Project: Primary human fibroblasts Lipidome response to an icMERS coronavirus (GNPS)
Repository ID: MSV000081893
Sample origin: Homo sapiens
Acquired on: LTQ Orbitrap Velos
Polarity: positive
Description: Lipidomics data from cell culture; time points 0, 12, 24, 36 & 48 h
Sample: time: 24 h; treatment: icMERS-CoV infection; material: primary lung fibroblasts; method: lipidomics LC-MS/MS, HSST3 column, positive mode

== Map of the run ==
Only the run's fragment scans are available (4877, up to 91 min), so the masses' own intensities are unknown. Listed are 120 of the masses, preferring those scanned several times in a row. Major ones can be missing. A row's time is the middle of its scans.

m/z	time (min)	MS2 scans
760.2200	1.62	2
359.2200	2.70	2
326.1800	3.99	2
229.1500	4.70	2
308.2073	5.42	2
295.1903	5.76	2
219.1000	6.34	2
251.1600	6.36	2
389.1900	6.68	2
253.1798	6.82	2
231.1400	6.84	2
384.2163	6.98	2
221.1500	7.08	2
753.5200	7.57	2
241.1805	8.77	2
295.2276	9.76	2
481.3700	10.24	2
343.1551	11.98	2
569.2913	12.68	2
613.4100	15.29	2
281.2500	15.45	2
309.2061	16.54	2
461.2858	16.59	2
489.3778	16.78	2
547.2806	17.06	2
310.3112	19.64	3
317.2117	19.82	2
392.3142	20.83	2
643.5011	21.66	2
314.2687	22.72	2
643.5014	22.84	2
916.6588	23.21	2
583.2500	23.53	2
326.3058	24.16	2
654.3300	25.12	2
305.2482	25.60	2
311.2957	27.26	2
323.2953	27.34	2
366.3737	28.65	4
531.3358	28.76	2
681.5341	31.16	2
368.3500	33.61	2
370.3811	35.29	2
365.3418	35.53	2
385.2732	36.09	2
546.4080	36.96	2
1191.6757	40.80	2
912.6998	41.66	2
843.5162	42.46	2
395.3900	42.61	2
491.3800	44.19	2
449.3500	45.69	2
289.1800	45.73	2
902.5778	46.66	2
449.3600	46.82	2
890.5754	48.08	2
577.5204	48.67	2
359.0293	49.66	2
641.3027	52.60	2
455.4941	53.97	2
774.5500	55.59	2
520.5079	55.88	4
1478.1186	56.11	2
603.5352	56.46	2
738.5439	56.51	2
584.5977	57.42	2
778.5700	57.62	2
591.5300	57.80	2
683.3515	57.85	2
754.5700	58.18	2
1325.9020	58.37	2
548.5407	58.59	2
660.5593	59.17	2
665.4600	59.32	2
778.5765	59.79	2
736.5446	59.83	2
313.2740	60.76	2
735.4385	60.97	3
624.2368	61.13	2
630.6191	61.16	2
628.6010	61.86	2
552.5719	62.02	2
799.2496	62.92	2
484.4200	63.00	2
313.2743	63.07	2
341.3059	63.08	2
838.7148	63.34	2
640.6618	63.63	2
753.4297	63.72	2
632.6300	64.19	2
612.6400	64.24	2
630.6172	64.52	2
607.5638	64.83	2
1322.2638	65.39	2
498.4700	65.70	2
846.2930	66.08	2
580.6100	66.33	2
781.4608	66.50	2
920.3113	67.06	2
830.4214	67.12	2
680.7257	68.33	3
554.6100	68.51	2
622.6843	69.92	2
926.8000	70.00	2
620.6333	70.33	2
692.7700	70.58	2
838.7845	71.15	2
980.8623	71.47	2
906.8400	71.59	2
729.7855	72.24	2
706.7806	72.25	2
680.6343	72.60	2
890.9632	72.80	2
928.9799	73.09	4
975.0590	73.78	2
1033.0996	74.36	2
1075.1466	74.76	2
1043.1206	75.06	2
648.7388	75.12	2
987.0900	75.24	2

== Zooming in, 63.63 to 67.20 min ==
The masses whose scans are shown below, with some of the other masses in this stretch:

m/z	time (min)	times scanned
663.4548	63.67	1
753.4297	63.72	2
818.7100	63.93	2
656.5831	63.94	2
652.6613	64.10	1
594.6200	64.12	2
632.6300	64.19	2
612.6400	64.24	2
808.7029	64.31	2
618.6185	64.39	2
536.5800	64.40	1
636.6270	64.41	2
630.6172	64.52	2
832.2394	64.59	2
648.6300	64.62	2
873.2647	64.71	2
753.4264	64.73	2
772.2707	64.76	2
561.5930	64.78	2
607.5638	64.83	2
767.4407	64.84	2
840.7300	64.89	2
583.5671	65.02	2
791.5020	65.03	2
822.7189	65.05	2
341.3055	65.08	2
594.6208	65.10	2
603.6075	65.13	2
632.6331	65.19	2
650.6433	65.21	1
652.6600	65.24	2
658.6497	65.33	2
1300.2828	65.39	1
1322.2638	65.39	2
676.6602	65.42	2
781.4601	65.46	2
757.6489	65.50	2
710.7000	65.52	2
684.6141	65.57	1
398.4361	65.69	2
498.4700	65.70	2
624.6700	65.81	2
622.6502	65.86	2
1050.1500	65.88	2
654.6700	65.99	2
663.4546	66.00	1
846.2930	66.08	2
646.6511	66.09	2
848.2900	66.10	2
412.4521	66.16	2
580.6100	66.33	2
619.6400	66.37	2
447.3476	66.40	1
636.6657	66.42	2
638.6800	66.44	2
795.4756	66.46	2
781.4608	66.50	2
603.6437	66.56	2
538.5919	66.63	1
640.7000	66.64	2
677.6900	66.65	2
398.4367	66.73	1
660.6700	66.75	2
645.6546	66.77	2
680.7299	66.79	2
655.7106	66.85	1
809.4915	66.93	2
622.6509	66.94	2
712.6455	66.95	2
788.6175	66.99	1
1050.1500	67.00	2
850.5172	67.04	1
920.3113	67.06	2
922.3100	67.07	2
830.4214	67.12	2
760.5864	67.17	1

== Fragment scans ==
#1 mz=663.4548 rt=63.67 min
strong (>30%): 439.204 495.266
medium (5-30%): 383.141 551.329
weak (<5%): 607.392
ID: Tris(2,4-di-tert-butylphenyl)phosphate, C42H63O4P, [M+H]+, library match (level 2). SMILES CC(C)(C)c1ccc(OP(=O)(Oc2ccc(C(C)(C)C)cc2C(C)(C)C)Oc2ccc(C(C)(C)C)cc2C(C)(C)C)c(C(C)(C)C)c1.
Peaks: 607.392 = C38H56O4P+; 551.329 = C34H48O4P+; 495.266 = C30H40O4P+; 439.204 = C26H32O4P+; 383.141 = C22H24O4P+

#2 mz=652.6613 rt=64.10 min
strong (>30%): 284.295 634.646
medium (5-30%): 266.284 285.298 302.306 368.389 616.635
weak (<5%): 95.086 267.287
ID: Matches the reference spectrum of Cer 42:0;O2: C42H85NO3, ion [M+H]+.
Peaks: 634.646 = C42H84NO2+; 368.389 = C24H50NO+; 302.306 = C18H40NO2+; 284.295 = C18H38NO+; 266.284 = C18H36N+; 95.086 = C7H11+

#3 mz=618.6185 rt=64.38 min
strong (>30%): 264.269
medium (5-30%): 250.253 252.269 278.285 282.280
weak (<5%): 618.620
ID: ceramide; Cer 18:1;O2/23:0; C41H81NO3; [M+H-H2O]+.
Peaks: 618.620 = C41H80NO2+ (precursor); 282.280 = C18H36NO+; 278.285 = C19H36N+; 264.269 = C18H34N+; 252.269 = C17H34N+; 250.253 = C17H32N+

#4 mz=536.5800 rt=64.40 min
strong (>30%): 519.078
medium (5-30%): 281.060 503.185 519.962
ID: Likely siloxane background ion. A better scan would help confirm this.

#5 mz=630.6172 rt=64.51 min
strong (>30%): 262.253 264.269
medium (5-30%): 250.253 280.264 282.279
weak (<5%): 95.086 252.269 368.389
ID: Cer 42:2;O2, C42H81NO3, [M+H-H2O]+; ceramide by its class-specific fragments.
Peaks: 368.389 = C24H50NO+; 282.279 = C18H36NO+; 280.264 = C18H34NO+; 264.269 = C18H34N+; 262.253 = C18H32N+; 252.269 = C17H34N+; 250.253 = C17H32N+

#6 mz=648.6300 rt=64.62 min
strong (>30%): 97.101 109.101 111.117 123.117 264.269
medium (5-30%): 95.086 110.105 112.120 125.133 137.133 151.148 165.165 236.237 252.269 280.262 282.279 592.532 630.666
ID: Level 3: Cer 18:1;O2/24:1 | C42H81NO3 | [M+H]+.
Peaks: 282.279 = C18H36NO+; 280.262 = C18H34NO+; 264.269 = C18H34N+; 252.269 = C17H34N+; 236.237 = C16H30N+; 165.165 = C12H21+; 151.148 = C11H19+; 137.133 = C10H17+; 125.133 = C9H17+; 123.117 = C9H15+; 111.117 = C8H15+; 109.101 = C8H13+; 97.101 = C7H13+; 95.086 = C7H11+

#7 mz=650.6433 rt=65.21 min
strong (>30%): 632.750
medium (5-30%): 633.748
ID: Tentative composition C42H84NO3+. A better scan would help confirm this.

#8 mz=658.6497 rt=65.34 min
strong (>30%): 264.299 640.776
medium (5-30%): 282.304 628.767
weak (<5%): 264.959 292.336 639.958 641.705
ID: Composition C44H84NO2+; not identified further. A better scan would help confirm this. Much of the strong signal is not assigned to this ion.

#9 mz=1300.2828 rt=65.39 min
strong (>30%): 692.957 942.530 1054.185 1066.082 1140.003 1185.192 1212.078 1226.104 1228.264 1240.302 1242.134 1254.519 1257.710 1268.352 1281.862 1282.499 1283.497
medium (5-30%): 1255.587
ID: Tentative composition C84H167N2O6+. This ion alone may not settle the call.

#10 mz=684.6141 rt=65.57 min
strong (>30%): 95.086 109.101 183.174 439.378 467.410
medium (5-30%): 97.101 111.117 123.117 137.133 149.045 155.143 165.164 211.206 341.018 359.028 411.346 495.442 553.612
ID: Level 3: TG 38:0 | C41H78O6 | [M+NH4]+.
Peaks: 495.442 = C31H59O4+; 467.410 = C29H55O4+; 439.378 = C27H51O4+; 411.346 = C25H47O4+; 211.206 = C14H27O+; 183.174 = C12H23O+; 165.164 = C12H21+; 155.143 = C10H19O+; 149.045 = C5H9O5+; 137.133 = C10H17+; 123.117 = C9H15+; 111.117 = C8H15+; 109.101 = C8H13+; 97.101 = C7H13+; 95.086 = C7H11+

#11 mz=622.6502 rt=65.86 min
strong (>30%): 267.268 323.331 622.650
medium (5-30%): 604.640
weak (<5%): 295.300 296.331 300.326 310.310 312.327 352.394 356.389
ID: Tentative composition C41H84NO2+.
Peaks: 622.650 = C41H84NO2+ (precursor); 604.640 = C41H82NO+; 356.389 = C23H50NO+; 323.331 = C22H43O+; 300.326 = C19H42NO+; 295.300 = C20H39O+; 267.268 = C18H35O+

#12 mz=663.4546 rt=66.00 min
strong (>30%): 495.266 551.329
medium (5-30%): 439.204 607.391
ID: [M+H]+ of Tris(2,4-di-tert-butylphenyl)phosphate (C42H63O4P); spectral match. CC(C)(C)c1ccc(OP(=O)(Oc2ccc(C(C)(C)C)cc2C(C)(C)C)Oc2ccc(C(C)(C)C)cc2C(C)(C)C)c(C(C)(C)C)c1 No standard was run, so an isomer is possible.
Peaks: 607.391 = C38H56O4P+; 551.329 = C34H48O4P+; 495.266 = C30H40O4P+; 439.204 = C26H32O4P+

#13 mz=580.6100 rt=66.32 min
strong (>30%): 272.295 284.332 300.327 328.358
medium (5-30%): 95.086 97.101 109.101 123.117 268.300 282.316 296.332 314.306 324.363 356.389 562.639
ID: Small ions: 123.117 C9H15+, 109.101 C8H13+, 97.101 C7H13+, 95.086 C7H11+.

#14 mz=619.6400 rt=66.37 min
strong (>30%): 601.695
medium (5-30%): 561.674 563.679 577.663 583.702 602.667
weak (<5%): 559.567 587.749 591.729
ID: Tentative composition C42H83O2+. A better scan would help confirm this. Much of the strong signal is not assigned to this ion.

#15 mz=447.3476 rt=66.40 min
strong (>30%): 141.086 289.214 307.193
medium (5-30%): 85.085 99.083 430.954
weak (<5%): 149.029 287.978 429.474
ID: Tentative composition C28H47O4+.

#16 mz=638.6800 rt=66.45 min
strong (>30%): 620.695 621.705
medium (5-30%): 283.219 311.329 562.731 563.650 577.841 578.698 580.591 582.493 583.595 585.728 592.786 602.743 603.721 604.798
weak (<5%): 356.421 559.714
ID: Tentative composition C42H88NO2+. A better scan would help confirm this. Much of the strong signal is not assigned to this ion.

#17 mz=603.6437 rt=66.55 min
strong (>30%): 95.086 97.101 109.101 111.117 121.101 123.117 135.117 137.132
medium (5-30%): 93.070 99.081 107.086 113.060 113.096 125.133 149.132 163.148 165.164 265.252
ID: Tentative formulas, best first: C42H83O+ 0.77. The first would be C42H82O as [M+H]+. Under C42H83O+: assigned ions: 265.252 C18H33O+, 165.164 C12H21+, 163.148 C12H19+, 149.132 C11H17+, 137.132 C10H17+, 135.117 C10H15+, 125.133 C9H17+, 123.117 C9H15+, 121.101 C9H13+, 113.096 C7H13O+, 111.117 C8H15+, 109.101 C8H13+, 107.086 C8H11+, 99.081 C6H11O+, 97.101 C7H13+, 95.086 C7H11+, 93.070 C7H9+.

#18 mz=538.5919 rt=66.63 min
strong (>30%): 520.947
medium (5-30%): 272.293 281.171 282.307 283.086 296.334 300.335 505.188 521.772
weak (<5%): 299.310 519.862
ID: Composition C36H76NO+; not identified further. A better scan would help confirm this.

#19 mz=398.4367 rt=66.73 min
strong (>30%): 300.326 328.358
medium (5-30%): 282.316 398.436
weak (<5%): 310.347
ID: Composition C26H56NO+; not identified further.
Peaks: 398.436 = C26H56NO+ (precursor); 328.358 = C21H46NO+; 310.347 = C21H44N+; 300.326 = C19H42NO+; 282.316 = C19H40N+

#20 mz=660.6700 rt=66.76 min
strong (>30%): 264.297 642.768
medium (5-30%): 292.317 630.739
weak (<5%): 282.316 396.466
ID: Composition C44H86NO2+; not identified further. A better scan would help confirm this. Much of the strong signal is not assigned to this ion.

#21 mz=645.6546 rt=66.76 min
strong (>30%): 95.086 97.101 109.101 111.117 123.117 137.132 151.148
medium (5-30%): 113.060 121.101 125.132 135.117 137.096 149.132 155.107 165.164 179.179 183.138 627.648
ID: Tentative composition C44H85O2+.
Peaks: 627.648 = C44H83O+; 183.138 = C11H19O2+; 179.179 = C13H23+; 165.164 = C12H21+; 155.107 = C9H15O2+; 151.148 = C11H19+; 149.132 = C11H17+; 137.132 = C10H17+; 137.096 = C9H13O+; 135.117 = C10H15+; 125.132 = C9H17+; 123.117 = C9H15+; 121.101 = C9H13+; 113.060 = C6H9O2+; 111.117 = C8H15+; 109.101 = C8H13+; 97.101 = C7H13+; 95.086 = C7H11+

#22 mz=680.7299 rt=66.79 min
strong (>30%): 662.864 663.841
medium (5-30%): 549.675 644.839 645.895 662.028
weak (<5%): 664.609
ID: Likely inorganic or metal-containing ion.

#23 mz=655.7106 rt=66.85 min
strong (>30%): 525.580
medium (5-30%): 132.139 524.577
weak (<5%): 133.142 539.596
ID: Likely inorganic or metal-containing ion.

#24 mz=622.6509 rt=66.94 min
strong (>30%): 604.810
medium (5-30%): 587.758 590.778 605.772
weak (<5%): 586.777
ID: Tentative composition C41H84NO2+. A better scan would help confirm this.

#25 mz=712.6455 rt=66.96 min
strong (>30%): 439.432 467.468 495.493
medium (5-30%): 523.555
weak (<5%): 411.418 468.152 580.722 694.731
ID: Tentative composition C43H86NO6+. A better scan would help confirm this.

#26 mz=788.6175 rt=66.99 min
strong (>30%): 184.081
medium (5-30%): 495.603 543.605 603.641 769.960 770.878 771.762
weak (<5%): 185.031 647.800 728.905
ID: Tentative composition C44H87NO8P+.

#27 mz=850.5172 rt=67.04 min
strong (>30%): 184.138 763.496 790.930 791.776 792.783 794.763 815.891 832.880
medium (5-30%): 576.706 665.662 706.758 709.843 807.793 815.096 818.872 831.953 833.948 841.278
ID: Tentative composition C46H77NO11P+. A better scan would help confirm this.

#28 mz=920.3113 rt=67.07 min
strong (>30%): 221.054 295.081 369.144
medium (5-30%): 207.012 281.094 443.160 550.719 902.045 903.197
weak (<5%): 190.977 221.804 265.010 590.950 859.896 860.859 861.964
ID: Likely siloxane background ion. A better scan would help confirm this.

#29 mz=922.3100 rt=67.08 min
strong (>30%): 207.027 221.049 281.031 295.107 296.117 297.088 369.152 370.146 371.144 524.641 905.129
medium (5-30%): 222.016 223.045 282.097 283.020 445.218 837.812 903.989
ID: Likely siloxane background ion. A better scan would help confirm this.

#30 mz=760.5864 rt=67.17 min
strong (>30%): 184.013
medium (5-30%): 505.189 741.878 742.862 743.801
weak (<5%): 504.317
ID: Composition C42H83NO8P+; not identified further.

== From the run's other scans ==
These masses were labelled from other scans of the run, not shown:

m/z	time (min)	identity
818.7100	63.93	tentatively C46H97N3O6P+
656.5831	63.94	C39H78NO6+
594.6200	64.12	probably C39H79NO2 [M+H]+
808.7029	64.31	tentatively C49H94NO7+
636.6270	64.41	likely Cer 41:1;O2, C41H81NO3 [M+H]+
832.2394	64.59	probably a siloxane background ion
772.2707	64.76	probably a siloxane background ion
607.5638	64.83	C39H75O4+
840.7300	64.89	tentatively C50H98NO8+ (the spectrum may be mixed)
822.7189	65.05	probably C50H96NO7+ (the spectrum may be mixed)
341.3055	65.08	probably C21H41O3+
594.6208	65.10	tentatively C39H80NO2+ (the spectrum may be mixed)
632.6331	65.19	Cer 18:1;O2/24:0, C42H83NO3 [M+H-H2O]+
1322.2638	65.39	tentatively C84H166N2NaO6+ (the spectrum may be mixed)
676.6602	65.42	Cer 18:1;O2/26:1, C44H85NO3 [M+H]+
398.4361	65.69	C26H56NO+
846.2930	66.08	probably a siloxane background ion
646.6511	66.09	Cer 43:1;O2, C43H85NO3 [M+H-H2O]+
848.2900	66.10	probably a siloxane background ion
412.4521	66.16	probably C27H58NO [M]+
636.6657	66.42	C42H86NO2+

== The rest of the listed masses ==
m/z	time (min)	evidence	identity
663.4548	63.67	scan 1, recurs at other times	putatively Tris(2,4-di-tert-butylphenyl)phosphate, C42H63O4P [M+H]+, usually a lab contaminant (perhaps background, or a peak's tail)
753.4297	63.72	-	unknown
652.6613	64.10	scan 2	putatively Cer 42:0;O2, C42H85NO3 [M+H]+
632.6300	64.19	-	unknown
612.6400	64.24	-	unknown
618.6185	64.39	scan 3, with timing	probably [M+H-H2O]+ of the molecule that gives 636.6270 (likely Cer 41:1;O2)
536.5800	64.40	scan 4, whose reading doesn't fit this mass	unknown
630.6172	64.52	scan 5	Cer 42:2;O2, C42H81NO3 [M+H-H2O]+
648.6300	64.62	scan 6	Cer 18:1;O2/24:1, C42H81NO3 [M+H]+
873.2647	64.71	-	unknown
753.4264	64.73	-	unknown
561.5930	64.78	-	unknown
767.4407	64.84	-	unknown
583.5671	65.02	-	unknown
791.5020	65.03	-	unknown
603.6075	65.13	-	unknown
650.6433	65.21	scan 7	tentatively C42H84NO3+
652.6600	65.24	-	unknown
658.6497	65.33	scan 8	probably C44H84NO2+ (the spectrum may be mixed)
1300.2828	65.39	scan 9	tentatively C84H167N2O6+
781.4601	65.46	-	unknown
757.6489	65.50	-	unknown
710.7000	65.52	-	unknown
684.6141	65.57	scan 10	TG 38:0, C41H78O6 [M+NH4]+
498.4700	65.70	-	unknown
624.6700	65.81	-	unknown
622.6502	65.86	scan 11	tentatively C41H84NO2+
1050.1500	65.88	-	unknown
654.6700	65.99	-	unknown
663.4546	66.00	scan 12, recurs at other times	putatively Tris(2,4-di-tert-butylphenyl)phosphate, C42H63O4P [M+H]+, usually a lab contaminant (perhaps background, or a peak's tail)
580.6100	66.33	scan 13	unknown
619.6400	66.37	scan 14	tentatively C42H83O2+ (the spectrum may be mixed)
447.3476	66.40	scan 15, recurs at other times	tentatively C28H47O4+ (perhaps background, or a peak's tail)
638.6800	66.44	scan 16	tentatively C42H88NO2+ (the spectrum may be mixed)
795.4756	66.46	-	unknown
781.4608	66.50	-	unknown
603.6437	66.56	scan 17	unknown
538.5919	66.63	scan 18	probably C36H76NO+
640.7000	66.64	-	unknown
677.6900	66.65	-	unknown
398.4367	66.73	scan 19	C26H56NO+
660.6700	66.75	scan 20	probably C44H86NO2+ (the spectrum may be mixed)
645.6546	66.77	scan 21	tentatively C44H85O2+
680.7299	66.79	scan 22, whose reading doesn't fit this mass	unknown
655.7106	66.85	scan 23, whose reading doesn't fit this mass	unknown
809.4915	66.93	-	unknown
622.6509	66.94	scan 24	tentatively C41H84NO2+
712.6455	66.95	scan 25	tentatively C43H86NO6+
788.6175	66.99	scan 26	tentatively C44H87NO8P+
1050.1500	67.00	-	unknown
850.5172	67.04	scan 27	tentatively C46H77NO11P+
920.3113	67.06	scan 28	probably a siloxane background ion
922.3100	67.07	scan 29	probably a siloxane background ion
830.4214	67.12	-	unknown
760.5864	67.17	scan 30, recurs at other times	C42H83NO8P+ (perhaps background, or a peak's tail)

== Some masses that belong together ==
- At 64.41 min, 2 masses probably come from one molecule, likely Cer 41:1;O2 (C41H81NO3): 636.6270 [M+H]+ and 618.6185 [M+H-H2O]+.